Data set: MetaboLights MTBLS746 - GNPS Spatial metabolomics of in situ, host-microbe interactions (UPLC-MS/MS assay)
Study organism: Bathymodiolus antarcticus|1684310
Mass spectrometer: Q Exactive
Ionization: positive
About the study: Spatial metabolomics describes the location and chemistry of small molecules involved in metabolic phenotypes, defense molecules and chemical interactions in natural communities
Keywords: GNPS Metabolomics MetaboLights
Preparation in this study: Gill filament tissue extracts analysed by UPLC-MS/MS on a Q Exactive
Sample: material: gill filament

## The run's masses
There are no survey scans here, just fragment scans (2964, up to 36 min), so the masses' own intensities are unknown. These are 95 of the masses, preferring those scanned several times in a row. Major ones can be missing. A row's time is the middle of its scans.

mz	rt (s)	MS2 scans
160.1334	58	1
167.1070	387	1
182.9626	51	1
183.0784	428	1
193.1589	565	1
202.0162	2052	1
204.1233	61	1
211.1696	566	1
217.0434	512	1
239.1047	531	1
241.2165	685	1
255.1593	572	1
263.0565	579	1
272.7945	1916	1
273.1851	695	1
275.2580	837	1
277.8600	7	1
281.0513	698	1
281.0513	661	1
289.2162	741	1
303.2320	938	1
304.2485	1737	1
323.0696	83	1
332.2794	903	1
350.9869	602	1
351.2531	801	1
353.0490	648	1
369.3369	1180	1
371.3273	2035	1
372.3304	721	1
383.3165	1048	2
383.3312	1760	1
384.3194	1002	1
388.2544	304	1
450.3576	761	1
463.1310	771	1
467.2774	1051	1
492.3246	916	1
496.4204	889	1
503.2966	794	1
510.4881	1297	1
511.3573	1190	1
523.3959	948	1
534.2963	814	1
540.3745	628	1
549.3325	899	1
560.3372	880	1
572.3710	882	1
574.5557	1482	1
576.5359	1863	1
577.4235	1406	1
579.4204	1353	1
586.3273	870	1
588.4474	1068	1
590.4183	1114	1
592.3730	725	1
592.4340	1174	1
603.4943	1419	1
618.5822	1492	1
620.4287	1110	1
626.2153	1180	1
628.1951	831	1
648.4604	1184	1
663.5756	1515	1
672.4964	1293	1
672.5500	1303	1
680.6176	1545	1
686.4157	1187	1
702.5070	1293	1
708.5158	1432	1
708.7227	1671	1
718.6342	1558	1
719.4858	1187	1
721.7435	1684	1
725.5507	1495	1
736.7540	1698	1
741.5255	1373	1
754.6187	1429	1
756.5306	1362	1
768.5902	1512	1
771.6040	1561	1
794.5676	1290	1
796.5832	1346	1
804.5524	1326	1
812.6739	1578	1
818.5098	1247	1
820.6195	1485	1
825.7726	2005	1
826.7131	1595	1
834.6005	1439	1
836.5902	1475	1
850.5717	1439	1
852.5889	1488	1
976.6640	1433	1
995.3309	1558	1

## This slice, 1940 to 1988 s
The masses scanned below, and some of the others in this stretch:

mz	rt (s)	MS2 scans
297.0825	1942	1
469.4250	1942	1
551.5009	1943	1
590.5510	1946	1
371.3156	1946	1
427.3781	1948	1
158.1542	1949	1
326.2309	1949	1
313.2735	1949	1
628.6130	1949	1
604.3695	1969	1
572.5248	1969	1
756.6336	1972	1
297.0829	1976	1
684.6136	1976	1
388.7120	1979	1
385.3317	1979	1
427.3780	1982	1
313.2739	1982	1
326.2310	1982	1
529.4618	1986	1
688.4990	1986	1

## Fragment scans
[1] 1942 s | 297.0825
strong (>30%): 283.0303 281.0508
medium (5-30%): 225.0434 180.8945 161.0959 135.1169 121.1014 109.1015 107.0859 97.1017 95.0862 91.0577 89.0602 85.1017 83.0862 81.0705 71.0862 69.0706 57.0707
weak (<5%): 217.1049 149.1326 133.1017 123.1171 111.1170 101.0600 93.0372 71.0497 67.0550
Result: Fragments with one fitting formula: 95.0862 C7H11+, 89.0602 C4H9O2+, 85.1017 C6H13+, 83.0862 C6H11+, 81.0705 C6H9+, 71.0862 C5H11+, 69.0706 C5H9+.

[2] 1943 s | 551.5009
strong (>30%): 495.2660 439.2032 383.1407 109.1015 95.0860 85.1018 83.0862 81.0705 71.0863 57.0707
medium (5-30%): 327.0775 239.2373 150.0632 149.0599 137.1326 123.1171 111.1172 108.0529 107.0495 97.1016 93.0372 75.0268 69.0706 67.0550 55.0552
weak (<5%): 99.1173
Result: The ion is C35H67O4+.
Annotated peaks: 239.2373: C16H31O+ | 149.0599: C9H9O2+ | 137.1326: C10H17+ | 123.1171: C9H15+ | 111.1172: C8H15+ | 109.1015: C8H13+ | 107.0495: C7H7O+ | 97.1016: C7H13+ | 95.0860: C7H11+ | 85.1018: C6H13+ | 83.0862: C6H11+ | 81.0705: C6H9+ | 71.0863: C5H11+ | 69.0706: C5H9+ | 67.0550: C5H7+ | 57.0707: C4H9+ | 55.0552: C4H7+

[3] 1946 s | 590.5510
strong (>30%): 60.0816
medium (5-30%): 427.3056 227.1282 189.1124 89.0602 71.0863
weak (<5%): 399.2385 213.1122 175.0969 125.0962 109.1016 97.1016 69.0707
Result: Fragments with one fitting formula: 89.0602 C4H9O2+, 71.0863 C5H11+.

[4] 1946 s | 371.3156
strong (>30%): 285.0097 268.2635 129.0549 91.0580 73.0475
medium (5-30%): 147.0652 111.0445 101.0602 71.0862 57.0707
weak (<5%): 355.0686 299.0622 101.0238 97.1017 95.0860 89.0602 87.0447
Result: Likely formula C22H42O4 ([M+H]+, ion C22H43O4+).

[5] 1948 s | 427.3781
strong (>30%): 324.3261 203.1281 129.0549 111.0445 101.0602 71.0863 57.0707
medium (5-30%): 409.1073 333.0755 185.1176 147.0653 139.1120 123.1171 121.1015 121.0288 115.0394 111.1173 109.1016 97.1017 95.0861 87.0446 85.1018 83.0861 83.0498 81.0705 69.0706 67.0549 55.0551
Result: Likely formula C26H50O4 ([M+H]+, ion C26H51O4+). Class: Fatty Acyls.
Annotated peaks: 203.1281: C10H19O4+ | 185.1176: C10H17O3+ | 147.0653: C6H11O4+ | 139.1120: C9H15O+ | 129.0549: C6H9O3+ | 123.1171: C9H15+ | 121.1015: C9H13+ | 115.0394: C5H7O3+ | 111.1173: C8H15+ | 111.0445: C6H7O2+ | 109.1016: C8H13+ | 101.0602: C5H9O2+ | 97.1017: C7H13+ | 95.0861: C7H11+ | 87.0446: C4H7O2+ | 85.1018: C6H13+ | 83.0861: C6H11+ | 83.0498: C5H7O+ | 81.0705: C6H9+ | 71.0863: C5H11+ | 69.0706: C5H9+ | 67.0549: C5H7+ | 57.0707: C4H9+ | 55.0551: C4H7+
Possible structures for C26H50O4 [M+H]+ (probability): bis(8-methylnonyl) hexanedioate, CC(C)CCCCCCCOC(=O)CCCCC(=O)OCCCCCCCC(C)C (0.06) | 1-O-hexadecyl 6-O-(2-methylpropyl) hexanedioate, CCCCCCCCCCCCCCCCOC(=O)CCCCC(=O)OCC(C)C (0.04) | not listed (0.90)

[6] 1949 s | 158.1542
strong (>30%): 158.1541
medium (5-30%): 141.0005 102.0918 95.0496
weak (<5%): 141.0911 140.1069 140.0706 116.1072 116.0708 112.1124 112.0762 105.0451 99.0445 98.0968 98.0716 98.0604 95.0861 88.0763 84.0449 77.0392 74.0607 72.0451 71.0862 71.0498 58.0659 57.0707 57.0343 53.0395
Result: Tentative composition C9H20NO+.

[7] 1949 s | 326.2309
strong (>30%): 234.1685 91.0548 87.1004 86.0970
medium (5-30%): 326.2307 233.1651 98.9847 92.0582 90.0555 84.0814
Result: Fragments with one fitting formula: 91.0548 C7H7+, 90.0555 C3H8NO2+, 86.0970 C5H12N+, 84.0814 C5H10N+.

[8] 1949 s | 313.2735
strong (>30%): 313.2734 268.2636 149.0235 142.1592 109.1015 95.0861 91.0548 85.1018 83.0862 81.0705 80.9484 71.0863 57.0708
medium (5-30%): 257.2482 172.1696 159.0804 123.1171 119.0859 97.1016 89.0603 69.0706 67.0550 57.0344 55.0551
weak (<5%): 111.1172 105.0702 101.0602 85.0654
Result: The ion is C19H37O3+.
Annotated peaks: 313.2734: precursor | 257.2482: C16H33O2+ (loss of C3H4O) | 123.1171: C9H15+ | 119.0859: C9H11+ | 111.1172: C8H15+ | 109.1015: C8H13+ | 105.0702: C8H9+ | 101.0602: C5H9O2+ | 97.1016: C7H13+ | 95.0861: C7H11+ | 91.0548: C7H7+ | 85.1018: C6H13+ | 85.0654: C5H9O+ | 83.0862: C6H11+ | 81.0705: C6H9+ | 71.0863: C5H11+ | 69.0706: C5H9+ | 67.0550: C5H7+ | 57.0708: C4H9+ | 57.0344: C3H5O+ | 55.0551: C4H7+

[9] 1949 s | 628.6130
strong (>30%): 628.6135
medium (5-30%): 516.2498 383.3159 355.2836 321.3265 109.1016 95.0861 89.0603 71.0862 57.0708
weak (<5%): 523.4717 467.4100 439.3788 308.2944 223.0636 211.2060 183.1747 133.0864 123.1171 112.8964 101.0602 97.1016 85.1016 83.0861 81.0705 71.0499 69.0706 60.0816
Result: Fragments with one fitting formula: 133.0864 C6H13O3+, 123.1171 C9H15+, 109.1016 C8H13+, 101.0602 C5H9O2+, 97.1016 C7H13+, 95.0861 C7H11+, 89.0603 C4H9O2+, 85.1016 C6H13+, 83.0861 C6H11+, 81.0705 C6H9+, 71.0862 C5H11+, 71.0499 C4H7O+, 69.0706 C5H9+.

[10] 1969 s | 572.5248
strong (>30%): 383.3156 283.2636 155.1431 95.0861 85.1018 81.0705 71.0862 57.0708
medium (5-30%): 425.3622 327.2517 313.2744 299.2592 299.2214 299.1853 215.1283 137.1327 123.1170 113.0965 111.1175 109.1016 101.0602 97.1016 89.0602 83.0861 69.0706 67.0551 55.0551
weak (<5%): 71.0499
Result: Tentative composition C34H70NO5+. Class: Glycerolipids.
Annotated peaks: 313.2744: C19H37O3+ | 299.2592: C18H35O3+ | 283.2636: C18H35O2+ | 215.1283: C11H19O4+ | 155.1431: C10H19O+ | 137.1327: C10H17+ | 123.1170: C9H15+ | 113.0965: C7H13O+ | 111.1175: C8H15+ | 109.1016: C8H13+ | 101.0602: C5H9O2+ | 97.1016: C7H13+ | 95.0861: C7H11+ | 85.1018: C6H13+ | 83.0861: C6H11+ | 81.0705: C6H9+ | 71.0862: C5H11+ | 71.0499: C4H7O+ | 69.0706: C5H9+ | 67.0551: C5H7+ | 57.0708: C4H9+ | 55.0551: C4H7+

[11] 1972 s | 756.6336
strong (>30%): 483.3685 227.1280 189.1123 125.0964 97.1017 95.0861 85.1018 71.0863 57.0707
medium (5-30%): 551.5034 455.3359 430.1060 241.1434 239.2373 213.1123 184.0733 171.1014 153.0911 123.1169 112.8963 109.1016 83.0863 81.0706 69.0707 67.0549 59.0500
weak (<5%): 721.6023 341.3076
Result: Likely formula C44H82O8 ([M+NH4]+, ion C44H86NO8+).
Annotated peaks: 721.6023: C44H81O7+ (loss of H2O + NH3) | 483.3685: C28H51O6+ | 241.1434: C13H21O4+ | 239.2373: C16H31O+ | 227.1280: C12H19O4+ | 213.1123: C11H17O4+ | 189.1123: C9H17O4+ | 171.1014: C9H15O3+ | 153.0911: C9H13O2+ | 125.0964: C8H13O+ | 123.1169: C9H15+ | 109.1016: C8H13+ | 97.1017: C7H13+ | 95.0861: C7H11+ | 85.1018: C6H13+ | 83.0863: C6H11+ | 81.0706: C6H9+ | 71.0863: C5H11+ | 69.0707: C5H9+ | 67.0549: C5H7+ | 59.0500: C3H7O+ | 57.0707: C4H9+
Possible structures for C44H82O8 [M+NH4]+ (probability): CCCCCCCCCCCCCCCC(=O)OCC(COC(=O)CCCCCCCCCCCCCCC)OC(=O)CC(C)CCC(C)C(=O)O (0.05) | not listed (0.95)

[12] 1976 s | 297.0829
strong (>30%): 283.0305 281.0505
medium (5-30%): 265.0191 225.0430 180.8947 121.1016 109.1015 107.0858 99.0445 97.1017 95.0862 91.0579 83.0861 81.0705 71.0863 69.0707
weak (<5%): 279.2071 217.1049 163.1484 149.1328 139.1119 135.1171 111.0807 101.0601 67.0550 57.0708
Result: Fragments with one fitting formula: 107.0858 C8H11+, 99.0445 C5H7O2+, 95.0862 C7H11+, 83.0861 C6H11+, 81.0705 C6H9+, 71.0863 C5H11+, 69.0707 C5H9+.

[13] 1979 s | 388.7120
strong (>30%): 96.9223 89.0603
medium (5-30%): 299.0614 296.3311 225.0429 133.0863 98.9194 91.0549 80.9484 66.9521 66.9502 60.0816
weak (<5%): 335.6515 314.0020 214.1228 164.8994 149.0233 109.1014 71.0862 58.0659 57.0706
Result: Fragments with one fitting formula: 133.0863 C6H13O3+, 91.0549 C7H7+, 89.0603 C4H9O2+, 60.0816 C3H10N+.

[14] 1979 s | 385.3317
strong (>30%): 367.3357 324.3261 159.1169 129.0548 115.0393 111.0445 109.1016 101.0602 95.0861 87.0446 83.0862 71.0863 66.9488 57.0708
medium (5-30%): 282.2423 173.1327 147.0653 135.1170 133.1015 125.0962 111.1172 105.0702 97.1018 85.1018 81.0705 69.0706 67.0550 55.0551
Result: [M+H]+ of C23H44O4; a weak lead is 6-heptadecoxy-6-oxohexanoic acid, CCCCCCCCCCCCCCCCCOC(=O)CCCCC(=O)O or something close to it. Class: Fatty Acyls.
Annotated peaks: 173.1327: C13H17+ | 159.1169: C12H15+ | 147.0653: C6H11O4+ | 135.1170: C10H15+ | 133.1015: C10H13+ | 129.0548: C6H9O3+ | 125.0962: C8H13O+ | 115.0393: C5H7O3+ | 111.1172: C8H15+ | 111.0445: C6H7O2+ | 109.1016: C8H13+ | 105.0702: C8H9+ | 101.0602: C5H9O2+ | 97.1018: C7H13+ | 95.0861: C7H11+ | 87.0446: C4H7O2+ | 85.1018: C6H13+ | 83.0862: C6H11+ | 81.0705: C6H9+ | 71.0863: C5H11+ | 69.0706: C5H9+ | 67.0550: C5H7+ | 57.0708: C4H9+ | 55.0551: C4H7+
Possible structures for C23H44O4 [M+H]+ (probability): 6-heptadecoxy-6-oxohexanoic acid, CCCCCCCCCCCCCCCCCOC(=O)CCCCC(=O)O (0.22) | 6-heptadecan-9-yloxy-6-oxohexanoic acid, CCCCCCCCC(CCCCCCCC)OC(=O)CCCCC(=O)O (0.06) | not listed (0.72)

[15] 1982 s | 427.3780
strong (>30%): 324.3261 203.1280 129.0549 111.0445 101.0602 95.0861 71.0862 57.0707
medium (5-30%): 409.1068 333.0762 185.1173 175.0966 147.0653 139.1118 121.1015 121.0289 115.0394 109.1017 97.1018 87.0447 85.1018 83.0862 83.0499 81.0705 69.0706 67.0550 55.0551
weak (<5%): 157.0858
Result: Likely formula C26H50O4 ([M+H]+, ion C26H51O4+). Class: Fatty Acyls.
Annotated peaks: 203.1280: C10H19O4+ | 185.1173: C10H17O3+ | 175.0966: C8H15O4+ | 157.0858: C8H13O3+ | 147.0653: C6H11O4+ | 139.1118: C9H15O+ | 129.0549: C6H9O3+ | 121.1015: C9H13+ | 115.0394: C5H7O3+ | 111.0445: C6H7O2+ | 109.1017: C8H13+ | 101.0602: C5H9O2+ | 97.1018: C7H13+ | 95.0861: C7H11+ | 87.0447: C4H7O2+ | 85.1018: C6H13+ | 83.0862: C6H11+ | 83.0499: C5H7O+ | 81.0705: C6H9+ | 71.0862: C5H11+ | 69.0706: C5H9+ | 67.0550: C5H7+ | 57.0707: C4H9+ | 55.0551: C4H7+
Possible structures for C26H50O4 [M+H]+ (probability): bis(8-methylnonyl) hexanedioate, CC(C)CCCCCCCOC(=O)CCCCC(=O)OCCCCCCCC(C)C (0.06) | 1-O-hexadecyl 6-O-(2-methylpropyl) hexanedioate, CCCCCCCCCCCCCCCCOC(=O)CCCCC(=O)OCC(C)C (0.04) | not listed (0.90)

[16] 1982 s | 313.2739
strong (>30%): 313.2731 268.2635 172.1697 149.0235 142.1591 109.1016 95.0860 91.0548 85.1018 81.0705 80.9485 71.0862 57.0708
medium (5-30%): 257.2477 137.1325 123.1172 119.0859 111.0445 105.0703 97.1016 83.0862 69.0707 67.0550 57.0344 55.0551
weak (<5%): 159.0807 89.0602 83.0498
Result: The ion is C19H37O3+.
Annotated peaks: 313.2731: precursor | 257.2477: C16H33O2+ (loss of C3H4O) | 137.1325: C10H17+ | 123.1172: C9H15+ | 119.0859: C9H11+ | 111.0445: C6H7O2+ | 109.1016: C8H13+ | 105.0703: C8H9+ | 97.1016: C7H13+ | 95.0860: C7H11+ | 91.0548: C7H7+ | 85.1018: C6H13+ | 83.0862: C6H11+ | 83.0498: C5H7O+ | 81.0705: C6H9+ | 71.0862: C5H11+ | 69.0707: C5H9+ | 67.0550: C5H7+ | 57.0708: C4H9+ | 57.0344: C3H5O+ | 55.0551: C4H7+

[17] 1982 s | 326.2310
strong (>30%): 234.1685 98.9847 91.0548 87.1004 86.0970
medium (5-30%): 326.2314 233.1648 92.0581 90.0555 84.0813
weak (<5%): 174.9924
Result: Fragments with one fitting formula: 91.0548 C7H7+, 90.0555 C3H8NO2+, 86.0970 C5H12N+, 84.0813 C5H10N+.

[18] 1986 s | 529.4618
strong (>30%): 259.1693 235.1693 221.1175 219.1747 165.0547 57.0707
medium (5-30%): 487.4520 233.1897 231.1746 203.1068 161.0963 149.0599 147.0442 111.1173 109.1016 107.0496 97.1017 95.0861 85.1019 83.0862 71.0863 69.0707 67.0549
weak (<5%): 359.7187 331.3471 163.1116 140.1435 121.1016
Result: Tentative composition C35H61O3+.
Annotated peaks: 487.4520: C33H59O2+ (loss of C2H2O) | 259.1693: C17H23O2+ | 235.1693: C15H23O2+ | 231.1746: C16H23O+ | 221.1175: C13H17O3+ | 219.1747: C15H23O+ | 203.1068: C13H15O2+ | 165.0547: C9H9O3+ | 163.1116: C11H15O+ | 161.0963: C11H13O+ | 149.0599: C9H9O2+ | 147.0442: C9H7O2+ | 121.1016: C9H13+ | 111.1173: C8H15+ | 109.1016: C8H13+ | 107.0496: C7H7O+ | 97.1017: C7H13+ | 95.0861: C7H11+ | 85.1019: C6H13+ | 83.0862: C6H11+ | 71.0863: C5H11+ | 69.0707: C5H9+ | 67.0549: C5H7+ | 57.0707: C4H9+

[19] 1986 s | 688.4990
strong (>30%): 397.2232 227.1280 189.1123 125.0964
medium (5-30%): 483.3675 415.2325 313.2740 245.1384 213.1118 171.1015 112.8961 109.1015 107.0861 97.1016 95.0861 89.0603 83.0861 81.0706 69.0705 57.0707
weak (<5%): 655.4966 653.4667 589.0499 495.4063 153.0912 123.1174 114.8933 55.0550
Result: Tentative composition C37H70NO10+.
Annotated peaks: 653.4667: C37H65O9+ (loss of H2O + NH3) | 313.2740: C19H37O3+ | 245.1384: C12H21O5+ | 227.1280: C12H19O4+ | 189.1123: C9H17O4+ | 171.1015: C9H15O3+ | 153.0912: C9H13O2+ | 125.0964: C8H13O+ | 109.1015: C8H13+ | 107.0861: C8H11+ | 97.1016: C7H13+ | 95.0861: C7H11+ | 83.0861: C6H11+ | 81.0706: C6H9+ | 69.0705: C5H9+ | 57.0707: C4H9+ | 55.0550: C4H7+

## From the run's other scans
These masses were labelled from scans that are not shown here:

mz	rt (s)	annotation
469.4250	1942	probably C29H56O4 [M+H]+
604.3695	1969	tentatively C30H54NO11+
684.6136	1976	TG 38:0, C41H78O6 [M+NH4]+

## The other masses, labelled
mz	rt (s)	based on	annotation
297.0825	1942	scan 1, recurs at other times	unlabelled (perhaps background, or a peak's tail)
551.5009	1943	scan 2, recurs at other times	C35H67O4+ (perhaps background, or a peak's tail)
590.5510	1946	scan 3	unlabelled
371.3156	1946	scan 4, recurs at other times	probably C22H42O4 [M+H]+ (perhaps background, or a peak's tail)
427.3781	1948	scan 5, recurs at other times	probably C26H50O4 [M+H]+ (perhaps background, or a peak's tail)
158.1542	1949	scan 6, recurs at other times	tentatively C9H20NO+ (perhaps background, or a peak's tail)
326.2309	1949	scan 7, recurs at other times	unlabelled (perhaps background, or a peak's tail)
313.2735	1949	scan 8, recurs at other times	C19H37O3+ (perhaps background, or a peak's tail)
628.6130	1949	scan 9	unlabelled
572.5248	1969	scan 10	tentatively C34H70NO5+
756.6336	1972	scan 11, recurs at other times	probably C44H82O8 [M+NH4]+ (perhaps background, or a peak's tail)
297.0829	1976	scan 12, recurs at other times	unlabelled (perhaps background, or a peak's tail)
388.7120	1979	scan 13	unlabelled
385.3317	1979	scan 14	tentatively 6-heptadecoxy-6-oxohexanoic acid or an isomer, C23H44O4 [M+H]+
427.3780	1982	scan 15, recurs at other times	probably C26H50O4 [M+H]+ (perhaps background, or a peak's tail)
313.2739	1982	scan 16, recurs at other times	C19H37O3+ (perhaps background, or a peak's tail)
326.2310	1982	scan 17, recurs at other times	unlabelled (perhaps background, or a peak's tail)
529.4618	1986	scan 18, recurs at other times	tentatively C35H61O3+ (perhaps background, or a peak's tail)
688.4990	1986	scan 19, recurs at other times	tentatively C37H70NO10+ (perhaps background, or a peak's tail)